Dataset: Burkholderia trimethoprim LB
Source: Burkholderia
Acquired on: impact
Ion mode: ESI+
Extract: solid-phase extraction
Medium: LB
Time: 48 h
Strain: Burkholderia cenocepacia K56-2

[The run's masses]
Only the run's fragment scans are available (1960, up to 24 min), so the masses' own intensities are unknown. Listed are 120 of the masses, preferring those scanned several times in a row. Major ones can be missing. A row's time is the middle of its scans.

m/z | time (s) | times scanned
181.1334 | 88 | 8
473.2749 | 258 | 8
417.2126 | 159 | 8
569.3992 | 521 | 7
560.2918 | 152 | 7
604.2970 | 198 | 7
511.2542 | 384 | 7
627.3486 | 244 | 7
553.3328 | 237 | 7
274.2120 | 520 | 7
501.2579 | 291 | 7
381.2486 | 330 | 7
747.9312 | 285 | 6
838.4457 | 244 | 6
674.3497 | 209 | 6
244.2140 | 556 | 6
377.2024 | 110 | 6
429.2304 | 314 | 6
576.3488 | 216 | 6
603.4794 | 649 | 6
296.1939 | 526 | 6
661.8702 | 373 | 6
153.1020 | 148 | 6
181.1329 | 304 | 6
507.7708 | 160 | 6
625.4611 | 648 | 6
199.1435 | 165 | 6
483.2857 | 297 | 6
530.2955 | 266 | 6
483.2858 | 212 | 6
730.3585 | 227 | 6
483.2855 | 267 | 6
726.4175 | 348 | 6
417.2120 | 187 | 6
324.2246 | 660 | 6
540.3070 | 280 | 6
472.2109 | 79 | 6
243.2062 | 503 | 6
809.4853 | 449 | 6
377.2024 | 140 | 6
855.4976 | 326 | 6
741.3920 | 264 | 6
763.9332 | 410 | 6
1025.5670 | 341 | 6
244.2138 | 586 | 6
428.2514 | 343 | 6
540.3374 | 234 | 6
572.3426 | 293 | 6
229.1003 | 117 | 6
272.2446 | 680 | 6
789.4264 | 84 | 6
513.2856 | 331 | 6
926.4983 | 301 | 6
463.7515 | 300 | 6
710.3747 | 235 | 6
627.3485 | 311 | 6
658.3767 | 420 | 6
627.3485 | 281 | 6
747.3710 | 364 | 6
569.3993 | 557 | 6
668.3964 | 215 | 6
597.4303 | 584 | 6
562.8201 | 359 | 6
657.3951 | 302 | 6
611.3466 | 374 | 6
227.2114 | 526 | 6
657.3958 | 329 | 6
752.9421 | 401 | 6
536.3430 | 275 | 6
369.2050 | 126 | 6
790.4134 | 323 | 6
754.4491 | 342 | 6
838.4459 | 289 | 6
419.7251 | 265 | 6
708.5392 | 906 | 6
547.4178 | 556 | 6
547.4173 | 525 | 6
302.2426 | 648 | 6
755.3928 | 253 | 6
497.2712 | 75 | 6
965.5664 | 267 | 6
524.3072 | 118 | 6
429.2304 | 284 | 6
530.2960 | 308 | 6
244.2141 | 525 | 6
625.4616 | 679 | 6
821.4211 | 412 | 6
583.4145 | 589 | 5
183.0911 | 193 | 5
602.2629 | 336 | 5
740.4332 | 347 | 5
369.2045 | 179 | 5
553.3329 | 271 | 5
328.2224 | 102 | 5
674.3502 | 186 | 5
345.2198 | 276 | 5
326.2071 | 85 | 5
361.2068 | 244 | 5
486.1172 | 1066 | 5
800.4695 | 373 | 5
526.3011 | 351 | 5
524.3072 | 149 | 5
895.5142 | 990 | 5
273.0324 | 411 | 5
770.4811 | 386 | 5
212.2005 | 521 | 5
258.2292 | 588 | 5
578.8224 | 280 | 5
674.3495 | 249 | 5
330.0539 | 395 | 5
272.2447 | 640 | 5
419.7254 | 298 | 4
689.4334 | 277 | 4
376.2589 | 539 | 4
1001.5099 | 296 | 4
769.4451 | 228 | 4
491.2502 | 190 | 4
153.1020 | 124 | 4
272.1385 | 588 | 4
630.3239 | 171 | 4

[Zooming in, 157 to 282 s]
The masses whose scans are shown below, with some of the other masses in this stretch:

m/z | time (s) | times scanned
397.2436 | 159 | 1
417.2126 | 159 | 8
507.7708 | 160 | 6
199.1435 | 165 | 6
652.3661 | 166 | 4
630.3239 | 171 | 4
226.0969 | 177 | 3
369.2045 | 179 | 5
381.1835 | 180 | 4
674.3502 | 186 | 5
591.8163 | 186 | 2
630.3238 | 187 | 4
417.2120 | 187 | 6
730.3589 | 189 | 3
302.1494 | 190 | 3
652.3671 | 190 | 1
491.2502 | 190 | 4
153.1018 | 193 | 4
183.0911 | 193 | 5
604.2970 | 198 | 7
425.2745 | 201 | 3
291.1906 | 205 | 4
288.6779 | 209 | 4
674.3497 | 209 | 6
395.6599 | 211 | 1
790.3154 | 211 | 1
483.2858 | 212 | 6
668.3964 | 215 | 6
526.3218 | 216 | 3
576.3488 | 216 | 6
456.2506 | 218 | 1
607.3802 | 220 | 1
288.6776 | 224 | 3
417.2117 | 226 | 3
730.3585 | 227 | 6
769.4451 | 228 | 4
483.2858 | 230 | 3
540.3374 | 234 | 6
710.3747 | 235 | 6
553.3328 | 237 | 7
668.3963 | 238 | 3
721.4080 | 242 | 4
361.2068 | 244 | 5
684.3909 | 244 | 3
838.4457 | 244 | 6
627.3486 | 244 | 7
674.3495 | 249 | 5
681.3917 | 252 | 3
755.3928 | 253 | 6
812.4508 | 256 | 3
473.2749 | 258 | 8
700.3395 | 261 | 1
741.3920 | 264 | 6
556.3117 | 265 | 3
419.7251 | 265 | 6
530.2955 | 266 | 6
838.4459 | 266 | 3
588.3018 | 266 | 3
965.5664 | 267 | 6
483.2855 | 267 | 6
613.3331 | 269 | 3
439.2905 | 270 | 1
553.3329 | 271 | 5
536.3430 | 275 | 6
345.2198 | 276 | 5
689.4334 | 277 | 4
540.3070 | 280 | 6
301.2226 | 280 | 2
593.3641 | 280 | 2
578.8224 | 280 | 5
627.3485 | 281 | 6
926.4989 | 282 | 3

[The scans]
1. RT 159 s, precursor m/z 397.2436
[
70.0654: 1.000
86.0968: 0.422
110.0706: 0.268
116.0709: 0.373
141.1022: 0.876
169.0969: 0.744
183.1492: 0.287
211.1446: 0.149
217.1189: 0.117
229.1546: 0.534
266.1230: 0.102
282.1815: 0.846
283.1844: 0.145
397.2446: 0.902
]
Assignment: Likely formula C19H32N4O5 ([M+H]+, ion C19H33N4O5+). Confidence 1.00. Likely class: Polypeptides.
Structure candidates for C19H32N4O5 [M+H]+, most likely first:
- 9% CC(C)CC(NC(=O)C1CCCN1C(=O)C(C)N)C(=O)N1CCCC1C(=O)O (in silico)
- 6% CCC(C)C(NC(=O)C1CCCN1C(=O)C(C)N)C(=O)N1CCCC1C(=O)O (in silico)
- 85% other
Peak formulas, by exact mass:
- 397.2446 C19H33N4O5+ (precursor)
- 282.1815 C14H24N3O3+
- 229.1546 C11H21N2O3+
- 217.1189 C9H17N2O4+
- 211.1446 C11H19N2O2+
- 183.1492 C10H19N2O+
- 169.0969 C8H13N2O2+
- 141.1022 C7H13N2O+
- 116.0709 C5H10NO2+
- 110.0706 C5H8N3+
- 86.0968 C5H12N+
- 70.0654 C4H8N+

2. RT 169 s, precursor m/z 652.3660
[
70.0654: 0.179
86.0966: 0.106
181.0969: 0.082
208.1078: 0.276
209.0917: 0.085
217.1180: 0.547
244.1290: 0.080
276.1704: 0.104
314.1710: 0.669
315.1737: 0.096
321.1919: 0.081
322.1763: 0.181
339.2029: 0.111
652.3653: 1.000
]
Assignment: Likely formula C30H49N7O9 ([M+H]+, ion C30H50N7O9+). Confidence 0.96. Likely class: Polypeptides.
Structure candidates for C30H49N7O9 [M+H]+, most likely first:
- 16% CC(C)CC(NC(=O)C1CCCN1C(=O)C(N)CCC(N)=O)C(=O)N1CCCC1C(=O)N1CCCC1C(=O)NC(C(=O)O)C(C)O (in silico)
- 84% other
Peak formulas, by exact mass:
- 652.3653 C30H50N7O9+ (precursor)
- 276.1704 C15H22N3O2+
- 217.1180 C9H17N2O4+
- 209.0917 C10H13N2O3+
- 208.1078 C10H14N3O2+
- 181.0969 C9H13N2O2+
- 86.0966 C5H12N+
- 70.0654 C4H8N+

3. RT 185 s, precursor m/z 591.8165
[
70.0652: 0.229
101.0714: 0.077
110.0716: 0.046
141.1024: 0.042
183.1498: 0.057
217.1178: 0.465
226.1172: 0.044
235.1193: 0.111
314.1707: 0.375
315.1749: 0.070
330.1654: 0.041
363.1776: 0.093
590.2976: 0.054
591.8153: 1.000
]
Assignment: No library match. No confident formula. Small ions: 101.0714 C4H9N2O+, 70.0652 C4H8N+.

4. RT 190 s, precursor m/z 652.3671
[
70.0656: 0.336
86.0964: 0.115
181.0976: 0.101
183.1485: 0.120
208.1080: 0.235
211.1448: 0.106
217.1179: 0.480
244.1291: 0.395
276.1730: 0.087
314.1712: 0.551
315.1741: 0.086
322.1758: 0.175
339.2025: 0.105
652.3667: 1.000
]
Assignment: Likely formula C30H49N7O9 ([M+H]+, ion C30H50N7O9+). Confidence 0.96. Likely class: Polypeptides.
Peak formulas, by exact mass:
- 652.3667 C30H50N7O9+ (precursor)
- 276.1730 C20H22N+
- 217.1179 C9H17N2O4+
- 211.1448 C11H19N2O2+
- 208.1080 C10H14N3O2+
- 183.1485 C10H19N2O+
- 181.0976 C9H13N2O2+
- 86.0964 C5H12N+
- 70.0656 C4H8N+

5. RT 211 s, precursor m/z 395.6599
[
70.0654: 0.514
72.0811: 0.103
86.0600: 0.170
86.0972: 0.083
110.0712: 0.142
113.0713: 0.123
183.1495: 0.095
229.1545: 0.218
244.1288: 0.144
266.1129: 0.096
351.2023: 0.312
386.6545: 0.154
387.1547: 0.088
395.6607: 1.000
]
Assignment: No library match. No confident formula. Small ions: 113.0713 C5H9N2O+, 86.0972 C5H12N+, 86.0600 C4H8NO+, 72.0811 C4H10N+, 70.0654 C4H8N+.

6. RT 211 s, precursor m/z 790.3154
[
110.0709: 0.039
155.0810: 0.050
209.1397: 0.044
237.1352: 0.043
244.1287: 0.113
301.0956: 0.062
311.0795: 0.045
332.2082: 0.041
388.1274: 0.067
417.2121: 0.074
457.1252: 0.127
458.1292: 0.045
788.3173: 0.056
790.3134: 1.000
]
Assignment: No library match. No confident formula. Small ions: 110.0709 C5H8N3+.

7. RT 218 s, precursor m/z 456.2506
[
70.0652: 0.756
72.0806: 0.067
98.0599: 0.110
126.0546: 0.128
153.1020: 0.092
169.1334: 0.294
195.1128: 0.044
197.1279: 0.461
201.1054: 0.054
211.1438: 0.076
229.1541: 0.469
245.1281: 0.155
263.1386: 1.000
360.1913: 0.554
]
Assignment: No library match. Formula candidates: C22H38N3O5S+, score 0.11. Small ions: 72.0806 C4H10N+, 70.0652 C4H8N+.

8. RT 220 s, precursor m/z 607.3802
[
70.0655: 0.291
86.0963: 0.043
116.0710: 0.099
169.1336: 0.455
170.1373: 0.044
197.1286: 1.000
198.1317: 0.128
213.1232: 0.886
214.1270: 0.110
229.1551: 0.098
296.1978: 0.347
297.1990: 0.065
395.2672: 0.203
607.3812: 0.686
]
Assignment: Tentatively CC(C)C(NC(=O)C1CCCN1)C(=O)NC(C(=O)NC(C(=O)N1CCCC1C(=O)N1CCCC1C(=O)O)C(C)C)C(C)C or a related isomer (C30H50N6O7, [M+H]+). Confidence 0.60. Likely class: Polypeptides.
Peak formulas, by exact mass:
- 607.3812 C30H51N6O7+ (precursor)
- 296.1978 C15H26N3O3+
- 229.1551 C11H21N2O3+
- 213.1232 C10H17N2O3+
- 197.1286 C10H17N2O2+
- 169.1336 C9H17N2O+
- 116.0710 C5H10NO2+
- 86.0963 C5H12N+
- 70.0655 C4H8N+

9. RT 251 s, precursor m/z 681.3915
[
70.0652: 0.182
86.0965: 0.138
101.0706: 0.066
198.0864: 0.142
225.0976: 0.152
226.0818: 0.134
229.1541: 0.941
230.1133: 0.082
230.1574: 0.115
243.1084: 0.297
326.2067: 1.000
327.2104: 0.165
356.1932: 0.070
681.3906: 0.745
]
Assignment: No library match. No confident formula. Small ions: 101.0706 C4H9N2O+, 86.0965 C5H12N+, 70.0652 C4H8N+.

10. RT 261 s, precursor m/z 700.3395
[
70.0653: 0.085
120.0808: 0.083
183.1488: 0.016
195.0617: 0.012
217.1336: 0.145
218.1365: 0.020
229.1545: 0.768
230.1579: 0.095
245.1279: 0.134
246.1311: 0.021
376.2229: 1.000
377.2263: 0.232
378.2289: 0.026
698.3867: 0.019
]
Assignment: Formula only (level 4): C38H43F2N7O4, [M+H]+.
Peak formulas, by exact mass:
- 245.1279 C14H17N2O2+
- 229.1545 C11H21N2O3+
- 120.0808 C8H10N+
- 70.0653 C4H8N+

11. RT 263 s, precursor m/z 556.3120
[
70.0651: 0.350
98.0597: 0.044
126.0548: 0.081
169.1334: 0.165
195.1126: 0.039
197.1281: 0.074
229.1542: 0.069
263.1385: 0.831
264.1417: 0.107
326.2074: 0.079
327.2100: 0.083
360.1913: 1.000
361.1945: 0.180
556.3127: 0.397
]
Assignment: Likely formula C29H41N5O6 ([M+H]+, ion C29H42N5O6+). Confidence 1.00. Likely class: Polypeptides.
Structure candidates for C29H41N5O6 [M+H]+, most likely first:
- 16% CC(C)C(NC(=O)C1CCCN1)C(=O)N1CCCC1C(=O)N1CCCC1C(=O)NC(Cc1ccccc1)C(=O)O (in silico)
- 5% CC(C)C(N)C(=O)N1CCCC1C(=O)N1CCCC1C(=O)N1CCCC1C(=O)NC(Cc1ccccc1)C(=O)O (in silico)
- 79% other
Peak formulas, by exact mass:
- 556.3127 C29H42N5O6+ (precursor)
- 360.1913 C19H26N3O4+
- 327.2100 C25H27+
- 326.2074 C16H28N3O4+
- 263.1385 C14H19N2O3+
- 229.1542 C11H21N2O3+
- 197.1281 C10H17N2O2+
- 169.1334 C9H17N2O+
- 126.0548 C6H8NO2+
- 98.0597 C5H8NO+
- 70.0651 C4H8N+

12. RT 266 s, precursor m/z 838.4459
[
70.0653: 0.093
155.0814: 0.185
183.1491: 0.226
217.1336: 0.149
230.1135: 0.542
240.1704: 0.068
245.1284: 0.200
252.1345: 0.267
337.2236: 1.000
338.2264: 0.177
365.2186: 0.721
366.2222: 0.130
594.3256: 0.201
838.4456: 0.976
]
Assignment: Likely formula C41H59N9O10 ([M+H]+, ion C41H60N9O10+). Confidence 0.90. Likely class: Peptidomimetics.
Structure candidates for C41H59N9O10 [M+H]+, most likely first:
- 43% CCC(C)C(NC(=O)C1CCCN1C(=O)CNC(=O)C1CCCN1C(=O)C(Cc1ccccc1)NC(=O)C1CCCN1)C(=O)N1CCCC1C(=O)NC(CC(N)=O)C(=O)O
- 3% CC(C)CC(NC(=O)C1CCCN1C(=O)CNC(=O)C1CCCN1C(=O)C(Cc1ccccc1)NC(=O)C1CCCN1)C(=O)N1CCCC1C(=O)NC(CC(N)=O)C(=O)O (in silico)
- 54% other
Peak formulas, by exact mass:
- 838.4456 C41H60N9O10+ (precursor)
- 252.1345 C12H18N3O3+
- 245.1284 C14H17N2O2+
- 240.1704 C12H22N3O2+
- 217.1336 C13H17N2O+
- 183.1491 C10H19N2O+
- 155.0814 C7H11N2O2+
- 70.0653 C4H8N+

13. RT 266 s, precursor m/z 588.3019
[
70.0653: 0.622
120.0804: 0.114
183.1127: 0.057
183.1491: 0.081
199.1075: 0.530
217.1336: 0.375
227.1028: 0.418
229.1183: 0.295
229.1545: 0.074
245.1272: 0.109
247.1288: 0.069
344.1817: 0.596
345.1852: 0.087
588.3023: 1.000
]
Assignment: Likely formula C29H41N5O8 ([M+H]+, ion C29H42N5O8+). Confidence 0.92. Likely class: Polypeptides.
Structure candidates for C29H41N5O8 [M+H]+, most likely first:
- 17% CC(C)C(NC(=O)C(CCC(=O)O)NC(=O)C1CCCN1C(=O)C(Cc1ccccc1)NC(=O)C1CCCN1)C(=O)O (in silico)
- 5% CC(C)C(NC(=O)C(CCC(=O)O)NC(=O)C1CCCN1C(=O)C1CCCN1C(=O)C(N)Cc1ccccc1)C(=O)O (in silico)
- 78% other
Peak formulas, by exact mass:
- 588.3023 C29H42N5O8+ (precursor)
- 344.1817 C15H26N3O6+
- 247.1288 C10H19N2O5+
- 229.1545 C11H21N2O3+
- 229.1183 C10H17N2O4+
- 227.1028 C10H15N2O4+
- 217.1336 C13H17N2O+
- 199.1075 C9H15N2O3+
- 183.1491 C10H19N2O+
- 183.1127 C9H15N2O2+
- 120.0804 C8H10N+
- 70.0653 C4H8N+

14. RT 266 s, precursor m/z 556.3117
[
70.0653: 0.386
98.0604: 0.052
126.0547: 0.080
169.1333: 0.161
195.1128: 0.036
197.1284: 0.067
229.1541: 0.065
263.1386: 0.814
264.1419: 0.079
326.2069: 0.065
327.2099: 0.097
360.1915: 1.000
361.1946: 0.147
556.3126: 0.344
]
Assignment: Likely formula C29H41N5O6 ([M+H]+, ion C29H42N5O6+). Confidence 1.00. Likely class: Polypeptides.
Structure candidates for C29H41N5O6 [M+H]+, most likely first:
- 16% CC(C)C(NC(=O)C1CCCN1)C(=O)N1CCCC1C(=O)N1CCCC1C(=O)NC(Cc1ccccc1)C(=O)O (in silico)
- 5% CC(C)C(N)C(=O)N1CCCC1C(=O)N1CCCC1C(=O)N1CCCC1C(=O)NC(Cc1ccccc1)C(=O)O (in silico)
- 79% other
Peak formulas, by exact mass:
- 556.3126 C29H42N5O6+ (precursor)
- 360.1915 C19H26N3O4+
- 327.2099 C25H27+
- 326.2069 C16H28N3O4+
- 263.1386 C14H19N2O3+
- 229.1541 C11H21N2O3+
- 197.1284 C10H17N2O2+
- 169.1333 C9H17N2O+
- 126.0547 C6H8NO2+
- 98.0604 C5H8NO+
- 70.0653 C4H8N+

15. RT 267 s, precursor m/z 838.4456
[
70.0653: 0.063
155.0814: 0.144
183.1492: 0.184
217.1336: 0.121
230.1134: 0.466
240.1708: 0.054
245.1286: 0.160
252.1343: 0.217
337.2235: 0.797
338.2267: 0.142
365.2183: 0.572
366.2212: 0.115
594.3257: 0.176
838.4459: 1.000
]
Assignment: Likely formula C41H59N9O10 ([M+H]+, ion C41H60N9O10+). Confidence 0.90. Likely class: Peptidomimetics.
Structure candidates for C41H59N9O10 [M+H]+, most likely first:
- 43% CCC(C)C(NC(=O)C1CCCN1C(=O)CNC(=O)C1CCCN1C(=O)C(Cc1ccccc1)NC(=O)C1CCCN1)C(=O)N1CCCC1C(=O)NC(CC(N)=O)C(=O)O
- 3% CC(C)CC(NC(=O)C1CCCN1C(=O)CNC(=O)C1CCCN1C(=O)C(Cc1ccccc1)NC(=O)C1CCCN1)C(=O)N1CCCC1C(=O)NC(CC(N)=O)C(=O)O (in silico)
- 54% other
Peak formulas, by exact mass:
- 838.4459 C41H60N9O10+ (precursor)
- 252.1343 C12H18N3O3+
- 245.1286 C14H17N2O2+
- 240.1708 C12H22N3O2+
- 230.1134 C9H16N3O4+
- 217.1336 C13H17N2O+
- 183.1492 C10H19N2O+
- 155.0814 C7H11N2O2+
- 70.0653 C4H8N+

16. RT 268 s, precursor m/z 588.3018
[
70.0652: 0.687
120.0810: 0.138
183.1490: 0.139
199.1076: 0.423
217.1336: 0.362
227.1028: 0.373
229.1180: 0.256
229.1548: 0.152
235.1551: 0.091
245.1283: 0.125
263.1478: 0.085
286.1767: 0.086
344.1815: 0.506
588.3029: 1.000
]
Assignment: Likely formula C29H41N5O8 ([M+H]+, ion C29H42N5O8+). Confidence 0.91. Likely class: Polypeptides.
Structure candidates for C29H41N5O8 [M+H]+, most likely first:
- 17% CC(C)C(NC(=O)C(CCC(=O)O)NC(=O)C1CCCN1C(=O)C(Cc1ccccc1)NC(=O)C1CCCN1)C(=O)O (in silico)
- 5% CC(C)C(NC(=O)C(CCC(=O)O)NC(=O)C1CCCN1C(=O)C1CCCN1C(=O)C(N)Cc1ccccc1)C(=O)O (in silico)
- 78% other
Peak formulas, by exact mass:
- 588.3029 C29H42N5O8+ (precursor)
- 344.1815 C15H26N3O6+
- 286.1767 C13H24N3O4+
- 245.1283 C14H17N2O2+
- 229.1548 C11H21N2O3+
- 229.1180 C10H17N2O4+
- 227.1028 C10H15N2O4+
- 217.1336 C13H17N2O+
- 199.1076 C9H15N2O3+
- 183.1490 C10H19N2O+
- 120.0810 C8H10N+
- 70.0652 C4H8N+

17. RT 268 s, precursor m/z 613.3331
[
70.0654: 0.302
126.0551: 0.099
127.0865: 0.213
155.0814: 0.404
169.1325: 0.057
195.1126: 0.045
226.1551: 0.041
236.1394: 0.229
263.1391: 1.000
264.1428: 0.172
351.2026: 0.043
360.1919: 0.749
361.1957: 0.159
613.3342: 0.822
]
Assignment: Likely formula C31H44N6O7 ([M+H]+, ion C31H45N6O7+). Confidence 0.92. Likely class: Polypeptides.
Structure candidates for C31H44N6O7 [M+H]+, most likely first:
- 21% CC(C)C(NC(=O)C1CCCN1C(=O)CN)C(=O)N1CCCC1C(=O)N1CCCC1C(=O)NC(Cc1ccccc1)C(=O)O (in silico)
- 79% other
Peak formulas, by exact mass:
- 613.3342 C31H45N6O7+ (precursor)
- 360.1919 C19H26N3O4+
- 351.2026 C17H27N4O4+
- 263.1391 C14H19N2O3+
- 236.1394 C12H18N3O2+
- 226.1551 C11H20N3O2+
- 195.1126 C10H15N2O2+
- 155.0814 C7H11N2O2+
- 127.0865 C6H11N2O+
- 126.0551 C6H8NO2+
- 70.0654 C4H8N+

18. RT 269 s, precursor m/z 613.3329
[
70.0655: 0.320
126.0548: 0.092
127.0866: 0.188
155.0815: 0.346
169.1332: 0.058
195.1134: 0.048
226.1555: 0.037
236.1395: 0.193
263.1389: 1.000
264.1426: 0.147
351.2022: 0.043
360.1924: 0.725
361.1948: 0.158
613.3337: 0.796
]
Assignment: Likely formula C31H44N6O7 ([M+H]+, ion C31H45N6O7+). Confidence 0.92. Likely class: Polypeptides.
Structure candidates for C31H44N6O7 [M+H]+, most likely first:
- 21% CC(C)C(NC(=O)C1CCCN1C(=O)CN)C(=O)N1CCCC1C(=O)N1CCCC1C(=O)NC(Cc1ccccc1)C(=O)O (in silico)
- 79% other
Peak formulas, by exact mass:
- 613.3337 C31H45N6O7+ (precursor)
- 360.1924 C19H26N3O4+
- 351.2022 C17H27N4O4+
- 263.1389 C14H19N2O3+
- 236.1395 C12H18N3O2+
- 195.1134 C10H15N2O2+
- 169.1332 C9H17N2O+
- 155.0815 C7H11N2O2+
- 127.0866 C6H11N2O+
- 126.0548 C6H8NO2+
- 70.0655 C4H8N+

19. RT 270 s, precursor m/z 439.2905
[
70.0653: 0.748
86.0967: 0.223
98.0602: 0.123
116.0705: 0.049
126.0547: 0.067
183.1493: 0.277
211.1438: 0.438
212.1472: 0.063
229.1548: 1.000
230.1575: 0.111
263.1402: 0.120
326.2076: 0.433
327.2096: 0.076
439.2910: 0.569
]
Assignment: Likely formula C22H38N4O5 ([M+H]+, ion C22H39N4O5+). Confidence 0.99. Likely class: Polypeptides.
Structure candidates for C22H38N4O5 [M+H]+, most likely first:
- 4% CC(C)CC(N)C(=O)N1CCCC1C(=O)N1CCCC1C(=O)NC(CC(C)C)C(=O)O
- 4% CCC(C)C(NC(=O)C1CCCN1C(=O)C1CCCN1C(=O)C(N)CC(C)C)C(=O)O (in silico)
- 3% CCC(C)C(N)C(=O)N1CCCC1C(=O)N1CCCC1C(=O)NC(C(=O)O)C(C)CC (in silico)
- 3% CCC(C)C(N)C(=O)N1CCCC1C(=O)N1CCCC1C(=O)NC(CC(C)C)C(=O)O (in silico)
- 86% other
Peak formulas, by exact mass:
- 439.2910 C22H39N4O5+ (precursor)
- 326.2076 C16H28N3O4+
- 263.1402 C14H19N2O3+
- 229.1548 C11H21N2O3+
- 211.1438 C11H19N2O2+
- 183.1493 C10H19N2O+
- 126.0547 C6H8NO2+
- 116.0705 C5H10NO2+
- 98.0602 C5H8NO+
- 86.0967 C5H12N+
- 70.0653 C4H8N+

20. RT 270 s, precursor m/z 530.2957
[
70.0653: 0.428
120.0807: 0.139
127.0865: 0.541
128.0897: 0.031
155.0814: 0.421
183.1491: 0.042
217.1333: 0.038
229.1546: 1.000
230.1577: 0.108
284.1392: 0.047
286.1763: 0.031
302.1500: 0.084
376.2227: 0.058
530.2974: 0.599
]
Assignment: Likely formula C27H39N5O6 ([M+H]+, ion C27H40N5O6+). Confidence 1.00. Likely class: Polypeptides.
Structure candidates for C27H39N5O6 [M+H]+, most likely first:
- 49% CCC(C)C(NC(=O)C1CCCN1C(=O)C(Cc1ccccc1)NC(=O)C1CCCN1C(=O)CN)C(=O)O
- 21% CC(C)CC(NC(=O)C1CCCN1C(=O)C(Cc1ccccc1)NC(=O)C1CCCN1C(=O)CN)C(=O)O
- 30% other
Peak formulas, by exact mass:
- 530.2974 C27H40N5O6+ (precursor)
- 376.2227 C20H30N3O4+
- 302.1500 C16H20N3O3+
- 284.1392 C16H18N3O2+
- 229.1546 C11H21N2O3+
- 183.1491 C10H19N2O+
- 155.0814 C7H11N2O2+
- 127.0865 C6H11N2O+
- 120.0807 C8H10N+
- 70.0653 C4H8N+

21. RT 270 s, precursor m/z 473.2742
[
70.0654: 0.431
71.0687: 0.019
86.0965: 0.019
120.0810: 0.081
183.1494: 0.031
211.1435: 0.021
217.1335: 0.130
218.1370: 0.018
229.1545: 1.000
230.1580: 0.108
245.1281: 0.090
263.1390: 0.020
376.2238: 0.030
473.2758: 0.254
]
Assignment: Likely formula C25H36N4O5 ([M+H]+, ion C25H37N4O5+). Confidence 0.94. Likely class: Polypeptides.
Structure candidates for C25H36N4O5 [M+H]+, most likely first:
- 16% CCC(C)C(NC(=O)C1CCCN1C(=O)C(Cc1ccccc1)NC(=O)C1CCCN1)C(=O)O (in silico)
- 5% CC(C)CC(NC(=O)C1CCCN1C(=O)C(Cc1ccccc1)NC(=O)C1CCCN1)C(=O)O (in silico)
- 79% other
Peak formulas, by exact mass:
- 473.2758 C25H37N4O5+ (precursor)
- 245.1281 C14H17N2O2+
- 229.1545 C11H21N2O3+
- 217.1335 C13H17N2O+
- 120.0810 C8H10N+
- 70.0654 C4H8N+

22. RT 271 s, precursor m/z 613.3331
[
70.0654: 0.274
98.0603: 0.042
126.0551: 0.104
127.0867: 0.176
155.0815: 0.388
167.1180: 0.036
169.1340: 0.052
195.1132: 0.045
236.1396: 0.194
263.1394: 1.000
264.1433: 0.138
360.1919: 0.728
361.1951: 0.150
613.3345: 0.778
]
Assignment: Likely formula C31H44N6O7 ([M+H]+, ion C31H45N6O7+). Confidence 0.92. Likely class: Polypeptides.
Structure candidates for C31H44N6O7 [M+H]+, most likely first:
- 21% CC(C)C(NC(=O)C1CCCN1C(=O)CN)C(=O)N1CCCC1C(=O)N1CCCC1C(=O)NC(Cc1ccccc1)C(=O)O (in silico)
- 79% other
Peak formulas, by exact mass:
- 613.3345 C31H45N6O7+ (precursor)
- 360.1919 C19H26N3O4+
- 263.1394 C14H19N2O3+
- 236.1396 C12H18N3O2+
- 195.1132 C10H15N2O2+
- 169.1340 C9H17N2O+
- 155.0815 C7H11N2O2+
- 127.0867 C6H11N2O+
- 126.0551 C6H8NO2+
- 98.0603 C5H8NO+
- 70.0654 C4H8N+

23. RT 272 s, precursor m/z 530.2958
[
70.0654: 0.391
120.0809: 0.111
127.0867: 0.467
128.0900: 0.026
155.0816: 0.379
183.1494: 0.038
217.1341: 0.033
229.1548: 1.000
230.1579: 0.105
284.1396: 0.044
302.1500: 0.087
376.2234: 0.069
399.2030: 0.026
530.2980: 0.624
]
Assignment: Likely formula C27H39N5O6 ([M+H]+, ion C27H40N5O6+). Confidence 1.00. Likely class: Polypeptides.
Structure candidates for C27H39N5O6 [M+H]+, most likely first:
- 49% CCC(C)C(NC(=O)C1CCCN1C(=O)C(Cc1ccccc1)NC(=O)C1CCCN1C(=O)CN)C(=O)O
- 21% CC(C)CC(NC(=O)C1CCCN1C(=O)C(Cc1ccccc1)NC(=O)C1CCCN1C(=O)CN)C(=O)O
- 30% other
Peak formulas, by exact mass:
- 530.2980 C27H40N5O6+ (precursor)
- 376.2234 C20H30N3O4+
- 302.1500 C16H20N3O3+
- 284.1396 C16H18N3O2+
- 229.1548 C11H21N2O3+
- 155.0816 C7H11N2O2+
- 127.0867 C6H11N2O+
- 120.0809 C8H10N+
- 70.0654 C4H8N+

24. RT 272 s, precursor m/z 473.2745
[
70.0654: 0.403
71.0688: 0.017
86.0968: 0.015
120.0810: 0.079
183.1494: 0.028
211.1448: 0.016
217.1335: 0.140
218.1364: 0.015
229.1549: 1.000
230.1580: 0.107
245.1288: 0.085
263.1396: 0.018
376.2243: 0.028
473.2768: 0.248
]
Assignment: The ion is C25H37N4O5+. Confidence 0.94. Likely class: Polypeptides.
Peak formulas, by exact mass:
- 473.2768 C25H37N4O5+ (precursor)
- 245.1288 C14H17N2O2+
- 229.1549 C11H21N2O3+
- 217.1335 C13H17N2O+
- 120.0810 C8H10N+
- 70.0654 C4H8N+

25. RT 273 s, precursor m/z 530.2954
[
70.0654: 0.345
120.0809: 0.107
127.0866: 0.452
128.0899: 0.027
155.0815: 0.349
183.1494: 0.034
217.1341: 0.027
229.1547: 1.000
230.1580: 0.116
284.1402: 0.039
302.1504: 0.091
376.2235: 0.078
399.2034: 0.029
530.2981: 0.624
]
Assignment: Likely formula C27H39N5O6 ([M+H]+, ion C27H40N5O6+). Confidence 1.00. Likely class: Polypeptides.
Structure candidates for C27H39N5O6 [M+H]+, most likely first:
- 49% CCC(C)C(NC(=O)C1CCCN1C(=O)C(Cc1ccccc1)NC(=O)C1CCCN1C(=O)CN)C(=O)O
- 21% CC(C)CC(NC(=O)C1CCCN1C(=O)C(Cc1ccccc1)NC(=O)C1CCCN1C(=O)CN)C(=O)O
- 30% other
Peak formulas, by exact mass:
- 530.2981 C27H40N5O6+ (precursor)
- 376.2235 C20H30N3O4+
- 302.1504 C16H20N3O3+
- 229.1547 C11H21N2O3+
- 155.0815 C7H11N2O2+
- 127.0866 C6H11N2O+
- 120.0809 C8H10N+
- 70.0654 C4H8N+

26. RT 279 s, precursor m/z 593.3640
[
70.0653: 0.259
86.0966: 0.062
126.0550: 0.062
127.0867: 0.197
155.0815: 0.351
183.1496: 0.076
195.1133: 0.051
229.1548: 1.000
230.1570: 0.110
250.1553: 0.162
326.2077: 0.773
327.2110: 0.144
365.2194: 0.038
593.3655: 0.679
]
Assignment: Likely formula C29H48N6O7 ([M+H]+, ion C29H49N6O7+). Confidence 0.98. Likely class: Polypeptides.
Peak formulas, by exact mass:
- 593.3655 C29H49N6O7+ (precursor)
- 326.2077 C16H28N3O4+
- 250.1553 C13H20N3O2+
- 229.1548 C11H21N2O3+
- 195.1133 C10H15N2O2+
- 183.1496 C10H19N2O+
- 155.0815 C7H11N2O2+
- 127.0867 C6H11N2O+
- 126.0550 C6H8NO2+
- 86.0966 C5H12N+
- 70.0653 C4H8N+

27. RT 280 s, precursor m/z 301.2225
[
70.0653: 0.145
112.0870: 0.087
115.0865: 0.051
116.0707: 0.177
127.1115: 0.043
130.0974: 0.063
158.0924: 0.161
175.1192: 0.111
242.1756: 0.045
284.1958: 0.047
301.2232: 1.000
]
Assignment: C14H28N4O3, [M+H]+, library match (level 2). SMILES CCCCCCCC(=O)NC(CCCN=C(N)N)C(=O)O Isomers are not excluded.
Peak formulas, by exact mass:
- 301.2232 C14H29N4O3+ (precursor)
- 284.1958 C14H26N3O3+
- 242.1756 C13H24NO3+ (piece *CCCC(NC(=O)CCCCCCC)C(=O)O)
- 175.1192 C6H15N4O2+ (piece *NC(CCCN=C(N)N)C(=O)O)
- 158.0924 C6H12N3O2+ (piece *C(CCCN=C(N)N)C(=O)O)
- 130.0974 C5H12N3O+
- 127.1115 C8H15O+ (piece *C(=O)CCCCCCC)
- 116.0707 C5H10NO2+
- 115.0865 C5H11N2O+
- 112.0870 C5H10N3+
- 70.0653 C4H8N+

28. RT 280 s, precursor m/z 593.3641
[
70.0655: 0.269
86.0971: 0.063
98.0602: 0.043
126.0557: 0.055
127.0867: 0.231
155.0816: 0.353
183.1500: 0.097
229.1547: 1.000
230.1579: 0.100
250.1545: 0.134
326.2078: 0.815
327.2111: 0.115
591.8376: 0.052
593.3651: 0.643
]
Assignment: Likely formula C29H48N6O7 ([M+H]+, ion C29H49N6O7+). Confidence 0.98. Likely class: Polypeptides.
Peak formulas, by exact mass:
- 593.3651 C29H49N6O7+ (precursor)
- 326.2078 C16H28N3O4+
- 250.1545 C13H20N3O2+
- 229.1547 C11H21N2O3+
- 183.1500 C10H19N2O+
- 155.0816 C7H11N2O2+
- 127.0867 C6H11N2O+
- 126.0557 C6H8NO2+
- 98.0602 C5H8NO+
- 86.0971 C5H12N+
- 70.0655 C4H8N+

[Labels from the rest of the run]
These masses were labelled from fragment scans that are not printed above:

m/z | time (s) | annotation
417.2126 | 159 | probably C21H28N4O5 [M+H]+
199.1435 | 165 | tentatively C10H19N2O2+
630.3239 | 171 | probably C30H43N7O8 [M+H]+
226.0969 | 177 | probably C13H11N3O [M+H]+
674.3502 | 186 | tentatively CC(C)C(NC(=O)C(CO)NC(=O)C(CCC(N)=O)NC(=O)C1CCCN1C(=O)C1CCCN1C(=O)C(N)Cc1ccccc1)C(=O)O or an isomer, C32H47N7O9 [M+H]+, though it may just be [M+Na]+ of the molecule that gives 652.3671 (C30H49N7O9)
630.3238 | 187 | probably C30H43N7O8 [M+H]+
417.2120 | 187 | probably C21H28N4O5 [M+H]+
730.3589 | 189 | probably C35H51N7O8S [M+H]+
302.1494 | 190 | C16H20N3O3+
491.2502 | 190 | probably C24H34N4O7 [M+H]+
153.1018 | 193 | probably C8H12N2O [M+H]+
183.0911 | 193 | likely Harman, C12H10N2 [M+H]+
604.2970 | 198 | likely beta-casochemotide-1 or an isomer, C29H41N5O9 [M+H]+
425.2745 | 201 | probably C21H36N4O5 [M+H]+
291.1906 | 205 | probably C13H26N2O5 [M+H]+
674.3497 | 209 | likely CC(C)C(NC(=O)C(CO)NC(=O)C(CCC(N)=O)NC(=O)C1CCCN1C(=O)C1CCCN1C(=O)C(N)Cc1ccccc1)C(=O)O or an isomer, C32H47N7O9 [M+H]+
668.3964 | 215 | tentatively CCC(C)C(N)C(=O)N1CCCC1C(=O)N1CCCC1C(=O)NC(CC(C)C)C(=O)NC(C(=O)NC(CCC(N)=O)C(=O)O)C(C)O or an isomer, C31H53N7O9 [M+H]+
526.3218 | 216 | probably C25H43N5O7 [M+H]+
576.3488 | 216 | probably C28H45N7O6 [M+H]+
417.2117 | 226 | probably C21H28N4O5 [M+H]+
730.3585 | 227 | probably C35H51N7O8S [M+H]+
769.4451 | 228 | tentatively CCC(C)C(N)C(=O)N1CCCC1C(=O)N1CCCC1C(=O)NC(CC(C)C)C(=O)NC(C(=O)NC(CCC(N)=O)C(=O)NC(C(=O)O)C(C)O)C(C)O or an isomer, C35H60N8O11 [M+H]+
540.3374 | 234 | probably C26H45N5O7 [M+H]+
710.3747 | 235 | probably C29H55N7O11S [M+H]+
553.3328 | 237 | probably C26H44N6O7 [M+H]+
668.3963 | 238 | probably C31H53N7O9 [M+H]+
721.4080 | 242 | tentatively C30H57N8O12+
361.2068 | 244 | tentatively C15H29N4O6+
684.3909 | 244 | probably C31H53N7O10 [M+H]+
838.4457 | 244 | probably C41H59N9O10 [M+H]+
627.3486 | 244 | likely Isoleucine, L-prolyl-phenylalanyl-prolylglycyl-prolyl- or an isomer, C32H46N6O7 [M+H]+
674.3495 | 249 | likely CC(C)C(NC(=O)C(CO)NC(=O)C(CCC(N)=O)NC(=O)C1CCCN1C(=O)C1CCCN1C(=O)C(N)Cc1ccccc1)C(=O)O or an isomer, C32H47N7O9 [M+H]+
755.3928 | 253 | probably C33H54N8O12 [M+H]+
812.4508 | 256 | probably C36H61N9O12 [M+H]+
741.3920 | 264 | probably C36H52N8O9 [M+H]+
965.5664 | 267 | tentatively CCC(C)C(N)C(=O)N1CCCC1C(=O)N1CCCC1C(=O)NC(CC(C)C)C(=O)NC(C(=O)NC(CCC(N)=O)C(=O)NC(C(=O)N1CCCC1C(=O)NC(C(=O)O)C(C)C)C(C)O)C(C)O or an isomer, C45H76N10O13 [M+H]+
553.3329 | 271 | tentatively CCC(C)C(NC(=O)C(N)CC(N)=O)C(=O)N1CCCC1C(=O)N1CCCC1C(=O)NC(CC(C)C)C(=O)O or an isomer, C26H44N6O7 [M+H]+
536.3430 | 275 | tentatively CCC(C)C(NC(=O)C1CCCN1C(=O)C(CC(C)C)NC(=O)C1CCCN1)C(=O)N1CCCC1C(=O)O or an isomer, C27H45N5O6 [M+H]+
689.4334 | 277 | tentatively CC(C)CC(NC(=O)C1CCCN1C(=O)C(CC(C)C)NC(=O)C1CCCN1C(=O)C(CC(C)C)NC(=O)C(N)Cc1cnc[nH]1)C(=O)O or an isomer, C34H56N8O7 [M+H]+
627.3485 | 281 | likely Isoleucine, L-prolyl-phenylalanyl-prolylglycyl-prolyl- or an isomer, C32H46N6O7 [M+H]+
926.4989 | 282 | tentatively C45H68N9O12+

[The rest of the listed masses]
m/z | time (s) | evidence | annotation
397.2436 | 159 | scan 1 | probably C19H32N4O5 [M+H]+
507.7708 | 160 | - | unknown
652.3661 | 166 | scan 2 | probably C30H49N7O9 [M+H]+
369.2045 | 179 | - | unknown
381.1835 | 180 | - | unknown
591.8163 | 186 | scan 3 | unknown
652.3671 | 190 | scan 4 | probably C30H49N7O9 [M+H]+
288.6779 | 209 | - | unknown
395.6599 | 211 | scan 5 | unknown
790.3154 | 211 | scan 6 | unknown
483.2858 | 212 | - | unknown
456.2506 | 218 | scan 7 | unknown
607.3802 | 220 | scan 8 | tentatively CC(C)C(NC(=O)C1CCCN1)C(=O)NC(C(=O)NC(C(=O)N1CCCC1C(=O)N1CCCC1C(=O)O)C(C)C)C(C)C or an isomer, C30H50N6O7 [M+H]+
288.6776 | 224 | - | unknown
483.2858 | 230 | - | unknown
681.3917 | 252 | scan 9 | unknown
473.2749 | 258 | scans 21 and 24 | probably C25H36N4O5 [M+H]+
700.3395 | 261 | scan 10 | probably C38H43F2N7O4 [M+H]+
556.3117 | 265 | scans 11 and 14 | probably C29H41N5O6 [M+H]+
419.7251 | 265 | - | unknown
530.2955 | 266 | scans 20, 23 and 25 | probably C27H39N5O6 [M+H]+
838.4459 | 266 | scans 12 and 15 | probably C41H59N9O10 [M+H]+
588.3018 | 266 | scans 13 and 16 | probably C29H41N5O8 [M+H]+
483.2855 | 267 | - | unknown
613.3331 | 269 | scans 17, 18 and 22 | probably C31H44N6O7 [M+H]+
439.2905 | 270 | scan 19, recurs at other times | probably C22H38N4O5 [M+H]+ (perhaps background, or a peak's tail)
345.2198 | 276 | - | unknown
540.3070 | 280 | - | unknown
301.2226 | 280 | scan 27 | putatively CCCCCCCC(=O)NC(CCCN=C(N)N)C(=O)O, C14H28N4O3 [M+H]+
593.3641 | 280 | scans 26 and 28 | probably C29H48N6O7 [M+H]+
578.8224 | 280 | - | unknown